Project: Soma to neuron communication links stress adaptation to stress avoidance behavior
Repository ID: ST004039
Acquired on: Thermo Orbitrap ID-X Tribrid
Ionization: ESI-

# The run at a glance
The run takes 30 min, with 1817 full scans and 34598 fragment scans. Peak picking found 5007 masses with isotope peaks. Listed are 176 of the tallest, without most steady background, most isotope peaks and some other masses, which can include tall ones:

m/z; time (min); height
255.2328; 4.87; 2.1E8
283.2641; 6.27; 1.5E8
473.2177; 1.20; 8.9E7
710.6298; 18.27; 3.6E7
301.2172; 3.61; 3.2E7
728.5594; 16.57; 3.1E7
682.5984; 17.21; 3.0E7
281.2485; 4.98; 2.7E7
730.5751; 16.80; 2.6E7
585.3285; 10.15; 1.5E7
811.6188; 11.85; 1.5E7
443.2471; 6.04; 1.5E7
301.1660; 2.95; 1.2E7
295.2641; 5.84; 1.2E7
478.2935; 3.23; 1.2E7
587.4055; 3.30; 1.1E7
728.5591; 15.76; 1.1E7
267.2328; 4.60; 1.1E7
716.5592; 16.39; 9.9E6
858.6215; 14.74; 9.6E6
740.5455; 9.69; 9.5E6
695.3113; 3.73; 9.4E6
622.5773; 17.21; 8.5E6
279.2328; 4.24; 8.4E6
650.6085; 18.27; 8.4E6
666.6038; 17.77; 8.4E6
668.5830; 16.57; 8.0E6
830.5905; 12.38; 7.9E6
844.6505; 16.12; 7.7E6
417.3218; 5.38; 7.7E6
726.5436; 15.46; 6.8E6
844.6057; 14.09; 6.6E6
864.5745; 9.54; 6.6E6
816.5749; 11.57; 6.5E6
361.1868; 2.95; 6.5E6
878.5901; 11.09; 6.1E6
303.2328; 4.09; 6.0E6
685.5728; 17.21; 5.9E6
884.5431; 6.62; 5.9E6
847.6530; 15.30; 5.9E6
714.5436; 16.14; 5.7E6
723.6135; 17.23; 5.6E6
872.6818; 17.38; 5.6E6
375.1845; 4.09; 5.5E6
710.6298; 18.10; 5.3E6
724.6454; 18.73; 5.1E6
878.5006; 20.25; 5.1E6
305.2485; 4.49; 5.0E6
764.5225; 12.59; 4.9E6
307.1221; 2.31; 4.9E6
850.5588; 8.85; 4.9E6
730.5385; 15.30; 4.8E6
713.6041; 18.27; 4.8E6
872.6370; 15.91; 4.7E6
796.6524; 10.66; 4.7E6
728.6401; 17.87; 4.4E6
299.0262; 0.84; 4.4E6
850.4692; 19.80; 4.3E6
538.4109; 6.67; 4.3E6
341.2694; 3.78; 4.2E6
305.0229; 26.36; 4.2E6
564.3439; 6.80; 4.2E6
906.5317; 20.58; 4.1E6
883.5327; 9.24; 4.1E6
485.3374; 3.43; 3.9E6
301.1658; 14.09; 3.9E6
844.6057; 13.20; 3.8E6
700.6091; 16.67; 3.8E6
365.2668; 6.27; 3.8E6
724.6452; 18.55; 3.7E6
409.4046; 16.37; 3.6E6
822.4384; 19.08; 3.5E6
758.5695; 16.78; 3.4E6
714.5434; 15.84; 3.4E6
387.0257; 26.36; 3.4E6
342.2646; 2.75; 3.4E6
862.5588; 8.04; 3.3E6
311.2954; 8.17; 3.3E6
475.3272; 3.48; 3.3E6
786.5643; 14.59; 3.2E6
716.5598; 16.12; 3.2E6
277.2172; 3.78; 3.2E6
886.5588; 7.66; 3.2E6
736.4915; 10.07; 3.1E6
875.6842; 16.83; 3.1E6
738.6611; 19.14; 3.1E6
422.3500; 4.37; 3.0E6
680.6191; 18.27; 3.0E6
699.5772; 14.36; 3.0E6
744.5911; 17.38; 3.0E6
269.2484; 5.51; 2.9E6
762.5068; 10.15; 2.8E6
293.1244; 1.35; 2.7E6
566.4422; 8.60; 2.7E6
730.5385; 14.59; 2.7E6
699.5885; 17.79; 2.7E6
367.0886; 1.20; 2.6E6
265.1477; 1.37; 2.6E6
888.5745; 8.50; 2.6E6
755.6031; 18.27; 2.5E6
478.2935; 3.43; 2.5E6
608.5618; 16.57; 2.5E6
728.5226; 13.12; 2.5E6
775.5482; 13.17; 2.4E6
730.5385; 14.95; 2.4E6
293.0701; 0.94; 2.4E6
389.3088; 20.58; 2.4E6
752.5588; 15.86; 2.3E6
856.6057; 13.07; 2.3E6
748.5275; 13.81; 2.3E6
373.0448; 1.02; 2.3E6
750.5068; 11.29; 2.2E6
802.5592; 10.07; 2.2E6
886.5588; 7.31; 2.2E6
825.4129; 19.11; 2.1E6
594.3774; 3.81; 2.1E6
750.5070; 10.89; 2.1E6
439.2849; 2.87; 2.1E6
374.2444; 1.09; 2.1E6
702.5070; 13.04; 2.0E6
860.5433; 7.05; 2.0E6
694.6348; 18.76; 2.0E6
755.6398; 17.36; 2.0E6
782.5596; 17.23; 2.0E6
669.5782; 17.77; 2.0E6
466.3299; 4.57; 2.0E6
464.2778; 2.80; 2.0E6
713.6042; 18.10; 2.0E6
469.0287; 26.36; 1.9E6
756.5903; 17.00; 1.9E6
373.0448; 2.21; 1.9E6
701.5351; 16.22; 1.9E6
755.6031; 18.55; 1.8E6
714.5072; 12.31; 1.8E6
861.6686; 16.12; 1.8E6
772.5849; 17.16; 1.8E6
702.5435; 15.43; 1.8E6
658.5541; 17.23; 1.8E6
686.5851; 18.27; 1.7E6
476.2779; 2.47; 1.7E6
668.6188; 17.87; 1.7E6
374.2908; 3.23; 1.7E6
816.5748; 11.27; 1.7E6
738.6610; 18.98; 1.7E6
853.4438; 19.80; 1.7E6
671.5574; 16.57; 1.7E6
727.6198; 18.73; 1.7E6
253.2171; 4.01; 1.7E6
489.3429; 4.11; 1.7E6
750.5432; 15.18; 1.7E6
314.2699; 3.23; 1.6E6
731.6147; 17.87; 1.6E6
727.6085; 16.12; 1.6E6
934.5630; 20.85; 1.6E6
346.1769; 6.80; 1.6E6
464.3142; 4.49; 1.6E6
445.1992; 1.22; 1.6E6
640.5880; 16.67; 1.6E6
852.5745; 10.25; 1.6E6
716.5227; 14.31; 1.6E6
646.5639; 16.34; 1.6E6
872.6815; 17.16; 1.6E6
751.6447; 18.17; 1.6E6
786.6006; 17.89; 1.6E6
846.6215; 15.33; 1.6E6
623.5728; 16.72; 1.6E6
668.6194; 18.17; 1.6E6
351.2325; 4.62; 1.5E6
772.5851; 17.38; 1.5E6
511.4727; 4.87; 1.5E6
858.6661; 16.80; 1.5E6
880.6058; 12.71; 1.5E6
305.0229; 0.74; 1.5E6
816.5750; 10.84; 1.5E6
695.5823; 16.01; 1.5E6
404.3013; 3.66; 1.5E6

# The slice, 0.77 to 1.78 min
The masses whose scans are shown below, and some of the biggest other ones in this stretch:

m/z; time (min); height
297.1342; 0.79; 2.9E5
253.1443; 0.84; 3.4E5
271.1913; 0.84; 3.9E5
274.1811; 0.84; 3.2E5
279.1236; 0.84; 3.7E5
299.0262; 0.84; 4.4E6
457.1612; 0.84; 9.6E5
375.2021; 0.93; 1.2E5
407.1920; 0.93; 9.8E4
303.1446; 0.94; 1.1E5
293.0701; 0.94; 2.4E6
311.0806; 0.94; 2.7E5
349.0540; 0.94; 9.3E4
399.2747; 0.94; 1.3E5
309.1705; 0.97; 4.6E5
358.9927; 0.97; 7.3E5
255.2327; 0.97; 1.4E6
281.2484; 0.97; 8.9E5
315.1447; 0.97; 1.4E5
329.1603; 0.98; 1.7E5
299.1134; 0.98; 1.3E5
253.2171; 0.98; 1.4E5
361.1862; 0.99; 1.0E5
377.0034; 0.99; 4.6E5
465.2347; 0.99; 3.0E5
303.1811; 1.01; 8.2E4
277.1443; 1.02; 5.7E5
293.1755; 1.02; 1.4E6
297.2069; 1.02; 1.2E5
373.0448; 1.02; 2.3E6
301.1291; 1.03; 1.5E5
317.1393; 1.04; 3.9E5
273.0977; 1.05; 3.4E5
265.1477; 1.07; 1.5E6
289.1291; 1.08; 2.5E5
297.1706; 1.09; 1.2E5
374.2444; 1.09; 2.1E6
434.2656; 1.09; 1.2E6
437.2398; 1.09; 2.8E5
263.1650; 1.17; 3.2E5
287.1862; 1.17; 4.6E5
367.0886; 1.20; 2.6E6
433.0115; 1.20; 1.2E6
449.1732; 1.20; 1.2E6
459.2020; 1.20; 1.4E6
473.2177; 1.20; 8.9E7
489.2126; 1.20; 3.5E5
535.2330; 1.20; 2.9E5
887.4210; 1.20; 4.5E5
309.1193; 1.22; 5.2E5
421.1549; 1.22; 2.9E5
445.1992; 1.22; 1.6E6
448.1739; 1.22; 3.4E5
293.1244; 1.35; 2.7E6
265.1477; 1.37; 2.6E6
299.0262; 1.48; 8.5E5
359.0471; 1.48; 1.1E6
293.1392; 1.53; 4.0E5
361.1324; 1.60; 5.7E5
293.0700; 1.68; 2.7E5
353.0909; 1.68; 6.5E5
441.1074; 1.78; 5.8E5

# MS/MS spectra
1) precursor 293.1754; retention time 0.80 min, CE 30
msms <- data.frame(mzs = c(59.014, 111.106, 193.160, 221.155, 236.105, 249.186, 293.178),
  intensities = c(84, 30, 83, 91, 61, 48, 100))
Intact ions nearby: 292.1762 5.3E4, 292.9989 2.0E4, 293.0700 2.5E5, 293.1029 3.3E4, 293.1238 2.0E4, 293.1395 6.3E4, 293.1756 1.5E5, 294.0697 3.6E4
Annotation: The ion is C17H25O4-.
Peak assignments: 59.014 C2H3O2-; 193.160 C13H21O-; 221.155 C14H21O2- (loss of C3H4O2); 236.105 C13H16O4-•; 249.186 C16H25O2- (loss of CO2); 293.178 precursor

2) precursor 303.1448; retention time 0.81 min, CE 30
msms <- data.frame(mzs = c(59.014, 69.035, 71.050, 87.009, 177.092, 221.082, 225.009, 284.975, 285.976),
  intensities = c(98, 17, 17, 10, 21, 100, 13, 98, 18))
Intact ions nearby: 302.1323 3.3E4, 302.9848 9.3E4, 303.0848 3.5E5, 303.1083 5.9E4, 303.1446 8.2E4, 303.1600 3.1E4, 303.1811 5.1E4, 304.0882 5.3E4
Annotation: The ion is C14H23O7-. This scan alone may not settle the call. The spectrum may be mixed.
Peak assignments: 59.014 C2H3O2-; 69.035 C4H5O-; 71.050 C4H7O-; 87.009 C3H3O3-; 177.092 C11H13O2-; 221.082 C12H13O4-

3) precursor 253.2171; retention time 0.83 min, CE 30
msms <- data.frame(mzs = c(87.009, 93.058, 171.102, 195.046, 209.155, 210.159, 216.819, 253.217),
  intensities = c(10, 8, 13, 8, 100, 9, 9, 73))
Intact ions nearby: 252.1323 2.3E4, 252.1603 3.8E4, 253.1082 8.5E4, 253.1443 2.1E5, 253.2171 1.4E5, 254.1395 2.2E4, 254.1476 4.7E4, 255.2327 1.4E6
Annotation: A weak lead: FA 16:1, C16H30O2, [M-H]-. The spectrum may be mixed.
Peak assignments: 209.155 C13H21O2- (loss of C3H8); 253.217 precursor

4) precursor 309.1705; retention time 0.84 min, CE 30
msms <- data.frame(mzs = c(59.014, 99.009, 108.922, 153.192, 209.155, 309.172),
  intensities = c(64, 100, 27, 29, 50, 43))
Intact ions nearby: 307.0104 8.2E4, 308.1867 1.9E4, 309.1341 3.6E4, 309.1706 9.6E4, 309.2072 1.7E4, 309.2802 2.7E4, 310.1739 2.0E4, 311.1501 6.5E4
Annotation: The ion is C17H25O5-.
Peak assignments: 59.014 C2H3O2-; 99.009 C4H3O3-; 209.155 C13H21O2-; 309.172 precursor

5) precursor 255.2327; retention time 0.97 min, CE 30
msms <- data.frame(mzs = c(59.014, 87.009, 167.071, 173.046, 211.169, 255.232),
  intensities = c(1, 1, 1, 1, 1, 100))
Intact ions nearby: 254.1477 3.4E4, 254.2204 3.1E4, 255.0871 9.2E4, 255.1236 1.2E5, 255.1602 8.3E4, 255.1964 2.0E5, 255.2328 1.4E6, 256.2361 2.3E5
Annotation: Tentative composition C16H31O2-.

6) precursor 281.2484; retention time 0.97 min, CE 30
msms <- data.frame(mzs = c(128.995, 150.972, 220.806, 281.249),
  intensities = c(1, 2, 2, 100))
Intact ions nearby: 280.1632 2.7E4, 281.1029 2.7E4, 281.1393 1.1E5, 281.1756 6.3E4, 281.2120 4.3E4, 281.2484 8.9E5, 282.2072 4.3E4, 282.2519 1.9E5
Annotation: The ion is C18H33O2-. This scan alone may not settle the call.

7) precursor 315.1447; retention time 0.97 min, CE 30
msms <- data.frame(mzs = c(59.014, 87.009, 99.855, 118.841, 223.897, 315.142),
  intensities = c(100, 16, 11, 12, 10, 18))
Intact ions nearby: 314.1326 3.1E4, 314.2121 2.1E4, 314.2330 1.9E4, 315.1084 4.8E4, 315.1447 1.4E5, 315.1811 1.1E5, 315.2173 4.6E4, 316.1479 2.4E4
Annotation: The ion is C15H23O7-. This scan alone may not settle the call. The spectrum may be mixed.
Peak assignments: 59.014 C2H3O2-; 87.009 C3H3O3-; 315.142 precursor

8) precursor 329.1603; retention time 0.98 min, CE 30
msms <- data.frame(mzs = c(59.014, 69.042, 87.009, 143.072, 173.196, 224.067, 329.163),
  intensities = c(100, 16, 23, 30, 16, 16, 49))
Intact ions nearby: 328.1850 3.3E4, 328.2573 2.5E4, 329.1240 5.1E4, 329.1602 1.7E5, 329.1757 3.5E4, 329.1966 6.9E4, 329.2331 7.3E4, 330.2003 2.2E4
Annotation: Tentative composition C16H25O7-. This scan alone may not settle the call. The spectrum may be mixed.
Peak assignments: 59.014 C2H3O2-; 87.009 C3H3O3-; 143.072 C7H11O3-; 329.163 precursor

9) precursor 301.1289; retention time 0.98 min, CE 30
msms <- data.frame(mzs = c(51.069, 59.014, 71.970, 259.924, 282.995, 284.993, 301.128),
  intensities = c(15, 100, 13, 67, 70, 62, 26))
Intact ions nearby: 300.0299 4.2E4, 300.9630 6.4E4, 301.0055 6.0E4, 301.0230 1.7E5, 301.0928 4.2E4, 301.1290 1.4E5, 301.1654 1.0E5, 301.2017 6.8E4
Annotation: Tentative composition C14H21O7-. This scan alone may not settle the call. The spectrum may be mixed.

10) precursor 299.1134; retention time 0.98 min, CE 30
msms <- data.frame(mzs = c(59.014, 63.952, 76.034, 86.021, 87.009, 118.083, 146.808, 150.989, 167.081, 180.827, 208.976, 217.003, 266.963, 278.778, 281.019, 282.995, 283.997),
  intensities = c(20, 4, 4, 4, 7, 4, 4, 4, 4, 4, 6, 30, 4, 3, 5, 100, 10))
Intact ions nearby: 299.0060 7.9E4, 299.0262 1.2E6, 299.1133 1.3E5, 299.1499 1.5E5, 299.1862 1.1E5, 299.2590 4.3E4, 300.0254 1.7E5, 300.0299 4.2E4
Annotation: Tentative composition C14H19O7-. Another ion of the same compound would help confirm this. The spectrum may be mixed.

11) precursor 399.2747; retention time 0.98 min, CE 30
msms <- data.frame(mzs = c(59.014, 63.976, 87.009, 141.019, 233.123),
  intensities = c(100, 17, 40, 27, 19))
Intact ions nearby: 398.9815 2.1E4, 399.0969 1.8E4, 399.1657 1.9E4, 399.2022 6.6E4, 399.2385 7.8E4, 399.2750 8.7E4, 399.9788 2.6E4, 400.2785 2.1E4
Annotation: The ion is C22H39O6-.
Peak assignments: 59.014 C2H3O2-; 87.009 C3H3O3-; 141.019 C6H5O4-

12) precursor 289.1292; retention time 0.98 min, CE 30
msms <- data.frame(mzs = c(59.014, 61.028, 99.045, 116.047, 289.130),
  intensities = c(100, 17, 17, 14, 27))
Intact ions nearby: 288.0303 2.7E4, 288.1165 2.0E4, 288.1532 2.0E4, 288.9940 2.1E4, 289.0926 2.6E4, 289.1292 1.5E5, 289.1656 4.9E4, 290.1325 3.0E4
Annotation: The ion is C13H21O7-. This scan alone may not settle the call.
Peak assignments: 59.014 C2H3O2-; 99.045 C5H7O2-; 289.130 precursor

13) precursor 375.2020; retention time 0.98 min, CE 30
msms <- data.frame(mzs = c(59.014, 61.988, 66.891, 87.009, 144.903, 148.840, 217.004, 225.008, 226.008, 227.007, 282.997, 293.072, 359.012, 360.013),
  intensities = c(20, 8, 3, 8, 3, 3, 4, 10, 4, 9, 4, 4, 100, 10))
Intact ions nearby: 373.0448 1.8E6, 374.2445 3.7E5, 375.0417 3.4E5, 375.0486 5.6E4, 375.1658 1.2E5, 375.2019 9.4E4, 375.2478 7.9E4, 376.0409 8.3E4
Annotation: Tentative composition C18H31O8-. Another ion of the same compound would help confirm this. Some main peaks are unassigned, so the spectrum may be mixed. The spectrum may be mixed.

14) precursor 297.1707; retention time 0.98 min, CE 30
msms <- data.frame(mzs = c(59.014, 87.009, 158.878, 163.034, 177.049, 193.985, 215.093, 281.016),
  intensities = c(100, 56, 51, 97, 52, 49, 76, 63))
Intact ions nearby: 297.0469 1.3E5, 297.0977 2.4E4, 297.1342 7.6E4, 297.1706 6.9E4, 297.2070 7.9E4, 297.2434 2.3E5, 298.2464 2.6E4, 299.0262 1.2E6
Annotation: The ion is C16H25O5-. This scan alone may not settle the call. The spectrum may be mixed.

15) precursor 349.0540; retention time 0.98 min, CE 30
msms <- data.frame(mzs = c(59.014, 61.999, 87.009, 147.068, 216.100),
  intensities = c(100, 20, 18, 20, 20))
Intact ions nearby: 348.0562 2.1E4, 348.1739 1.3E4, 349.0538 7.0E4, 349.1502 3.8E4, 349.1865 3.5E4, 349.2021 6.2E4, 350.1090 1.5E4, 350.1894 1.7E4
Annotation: Unassigned. The spectrum may be mixed.

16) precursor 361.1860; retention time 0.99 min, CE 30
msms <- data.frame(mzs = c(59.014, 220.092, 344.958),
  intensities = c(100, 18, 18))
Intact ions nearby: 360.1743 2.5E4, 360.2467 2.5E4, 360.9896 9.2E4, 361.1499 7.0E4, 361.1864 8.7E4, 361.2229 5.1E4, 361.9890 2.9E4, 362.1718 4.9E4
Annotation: Tentative composition C17H29O8-. The spectrum may be mixed.
Peak assignments: 59.014 C2H3O2-

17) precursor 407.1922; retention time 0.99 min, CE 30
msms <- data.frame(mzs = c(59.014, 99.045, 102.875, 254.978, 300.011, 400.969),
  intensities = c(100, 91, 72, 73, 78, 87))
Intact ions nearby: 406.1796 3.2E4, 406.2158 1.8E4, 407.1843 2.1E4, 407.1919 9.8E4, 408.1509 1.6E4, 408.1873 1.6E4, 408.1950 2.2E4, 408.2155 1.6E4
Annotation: Tentative composition C18H31O10-. This scan alone may not settle the call. Some main peaks are unassigned, so the spectrum may be mixed.

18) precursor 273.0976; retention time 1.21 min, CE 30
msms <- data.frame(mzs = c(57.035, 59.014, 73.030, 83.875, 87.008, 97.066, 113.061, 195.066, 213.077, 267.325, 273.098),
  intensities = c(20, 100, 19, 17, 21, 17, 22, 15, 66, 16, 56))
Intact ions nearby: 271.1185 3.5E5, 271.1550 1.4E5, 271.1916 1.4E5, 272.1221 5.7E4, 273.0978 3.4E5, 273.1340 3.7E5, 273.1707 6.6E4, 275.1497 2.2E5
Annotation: The ion is C12H17O7-.
Peak assignments: 57.035 C3H5O-; 59.014 C2H3O2-; 73.030 C3H5O2-; 87.008 C3H3O3-; 97.066 C6H9O-; 113.061 C6H9O2-; 195.066 C10H11O4- (loss of C2H6O3); 213.077 C10H13O5- (loss of C2H4O2); 273.098 precursor

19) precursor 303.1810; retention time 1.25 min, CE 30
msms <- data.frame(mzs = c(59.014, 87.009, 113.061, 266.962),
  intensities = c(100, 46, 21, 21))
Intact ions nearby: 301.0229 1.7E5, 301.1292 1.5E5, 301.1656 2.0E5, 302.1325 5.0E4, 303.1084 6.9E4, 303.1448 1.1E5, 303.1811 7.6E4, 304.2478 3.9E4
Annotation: The ion is C15H27O6-.
Peak assignments: 59.014 C2H3O2-; 87.009 C3H3O3-; 113.061 C6H9O2-

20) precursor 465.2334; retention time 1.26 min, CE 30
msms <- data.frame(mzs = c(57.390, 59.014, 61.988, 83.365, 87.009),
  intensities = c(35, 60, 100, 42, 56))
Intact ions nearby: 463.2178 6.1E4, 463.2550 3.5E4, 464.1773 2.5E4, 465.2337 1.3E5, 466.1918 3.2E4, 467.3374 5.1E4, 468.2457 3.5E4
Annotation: Tentative composition C21H37O11-. Another ion of the same compound would help confirm this. Some main peaks are unassigned, so the spectrum may be mixed.

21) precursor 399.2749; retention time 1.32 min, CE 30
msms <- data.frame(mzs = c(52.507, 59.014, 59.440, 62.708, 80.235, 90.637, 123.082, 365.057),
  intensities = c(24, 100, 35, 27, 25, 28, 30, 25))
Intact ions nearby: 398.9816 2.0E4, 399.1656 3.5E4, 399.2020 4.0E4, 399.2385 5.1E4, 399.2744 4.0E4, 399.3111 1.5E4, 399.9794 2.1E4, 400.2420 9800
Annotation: Tentative composition C22H39O6-. Some main peaks are unassigned, so the spectrum may be mixed. The spectrum may be mixed.

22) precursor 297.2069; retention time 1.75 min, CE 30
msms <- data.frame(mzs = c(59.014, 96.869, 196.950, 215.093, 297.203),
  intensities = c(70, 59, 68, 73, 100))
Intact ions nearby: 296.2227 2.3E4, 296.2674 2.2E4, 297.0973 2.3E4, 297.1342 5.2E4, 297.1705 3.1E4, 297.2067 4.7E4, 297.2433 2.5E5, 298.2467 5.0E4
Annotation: Tentative composition C17H29O4-. This scan alone may not settle the call. The spectrum may be mixed.

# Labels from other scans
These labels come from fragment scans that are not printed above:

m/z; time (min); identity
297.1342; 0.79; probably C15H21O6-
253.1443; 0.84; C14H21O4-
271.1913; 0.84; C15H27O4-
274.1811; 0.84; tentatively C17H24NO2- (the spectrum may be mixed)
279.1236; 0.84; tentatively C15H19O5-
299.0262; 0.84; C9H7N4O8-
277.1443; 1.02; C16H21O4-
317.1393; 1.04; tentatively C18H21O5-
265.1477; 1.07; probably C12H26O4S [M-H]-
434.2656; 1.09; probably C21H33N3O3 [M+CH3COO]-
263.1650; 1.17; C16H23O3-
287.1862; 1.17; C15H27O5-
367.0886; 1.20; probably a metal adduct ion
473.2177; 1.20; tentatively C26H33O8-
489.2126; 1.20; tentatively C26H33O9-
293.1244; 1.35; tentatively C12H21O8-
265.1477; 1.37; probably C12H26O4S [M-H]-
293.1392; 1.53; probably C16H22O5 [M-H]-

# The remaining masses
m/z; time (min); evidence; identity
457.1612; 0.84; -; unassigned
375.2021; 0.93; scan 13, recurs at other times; tentatively C18H31O8- (the spectrum may be mixed) (perhaps background, or a peak's tail)
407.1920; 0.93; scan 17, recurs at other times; tentatively C18H31O10- (the spectrum may be mixed) (perhaps background, or a peak's tail)
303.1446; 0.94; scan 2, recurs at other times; probably C14H23O7- (the spectrum may be mixed) (perhaps background, or a peak's tail)
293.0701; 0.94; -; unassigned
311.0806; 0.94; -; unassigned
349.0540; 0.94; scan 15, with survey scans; probably an isotope peak of 347.0570
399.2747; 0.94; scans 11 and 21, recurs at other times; C22H39O6- (perhaps background, or a peak's tail)
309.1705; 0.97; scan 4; C17H25O5-
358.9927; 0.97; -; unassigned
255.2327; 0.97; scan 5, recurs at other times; tentatively C16H31O2- (perhaps background, or a peak's tail)
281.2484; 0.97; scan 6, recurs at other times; probably C18H33O2- (perhaps background, or a peak's tail)
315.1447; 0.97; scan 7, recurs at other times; probably C15H23O7- (the spectrum may be mixed) (perhaps background, or a peak's tail)
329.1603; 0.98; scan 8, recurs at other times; tentatively C16H25O7- (the spectrum may be mixed) (perhaps background, or a peak's tail)
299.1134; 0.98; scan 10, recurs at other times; tentatively C14H19O7- (the spectrum may be mixed) (perhaps background, or a peak's tail)
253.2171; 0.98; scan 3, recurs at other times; tentatively FA 16:1, C16H30O2 [M-H]- (the spectrum may be mixed) (perhaps background, or a peak's tail)
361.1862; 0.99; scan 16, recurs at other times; tentatively C17H29O8- (the spectrum may be mixed) (perhaps background, or a peak's tail)
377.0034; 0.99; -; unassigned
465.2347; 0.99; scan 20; tentatively C21H37O11- (the spectrum may be mixed)
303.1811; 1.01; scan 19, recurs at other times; C15H27O6- (perhaps background, or a peak's tail)
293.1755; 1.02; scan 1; C17H25O4-
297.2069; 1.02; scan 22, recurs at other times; tentatively C17H29O4- (the spectrum may be mixed) (perhaps background, or a peak's tail)
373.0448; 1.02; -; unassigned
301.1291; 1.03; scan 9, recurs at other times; tentatively C14H21O7- (the spectrum may be mixed) (perhaps background, or a peak's tail)
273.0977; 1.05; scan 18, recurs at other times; C12H17O7- (perhaps background, or a peak's tail)
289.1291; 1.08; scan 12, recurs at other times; probably C13H21O7- (perhaps background, or a peak's tail)
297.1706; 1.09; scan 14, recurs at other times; probably C16H25O5- (the spectrum may be mixed) (perhaps background, or a peak's tail)
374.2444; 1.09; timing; probably [M-H]- of the molecule that gives 434.2656 (C21H33N3O3)
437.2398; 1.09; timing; probably [M+NO3]- of the molecule that gives 434.2656 (C21H33N3O3)
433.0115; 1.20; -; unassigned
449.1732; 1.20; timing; probably [M+Cl]- of the molecule that gives 473.2177 (tentatively C24H30O6)
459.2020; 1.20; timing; probably [M+HCOO]- of the molecule that gives 473.2177 (tentatively C24H30O6)
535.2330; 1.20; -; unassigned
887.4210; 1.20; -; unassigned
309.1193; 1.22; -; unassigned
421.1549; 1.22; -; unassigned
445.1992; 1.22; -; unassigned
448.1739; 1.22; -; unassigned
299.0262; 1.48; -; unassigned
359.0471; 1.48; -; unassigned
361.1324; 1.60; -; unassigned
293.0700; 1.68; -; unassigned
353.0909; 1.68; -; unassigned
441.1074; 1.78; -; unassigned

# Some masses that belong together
- At 1.09 min, 3 masses probably come from one molecule, C21H33N3O3: 434.2656 [M+CH3COO]-, 374.2444 [M-H]- and 437.2398 [M+NO3]-.
- At 1.20 min, 3 masses probably come from one molecule, C24H30O6: 473.2177 [M+CH3COO]-, 459.2020 [M+HCOO]- and 449.1732 [M+Cl]-.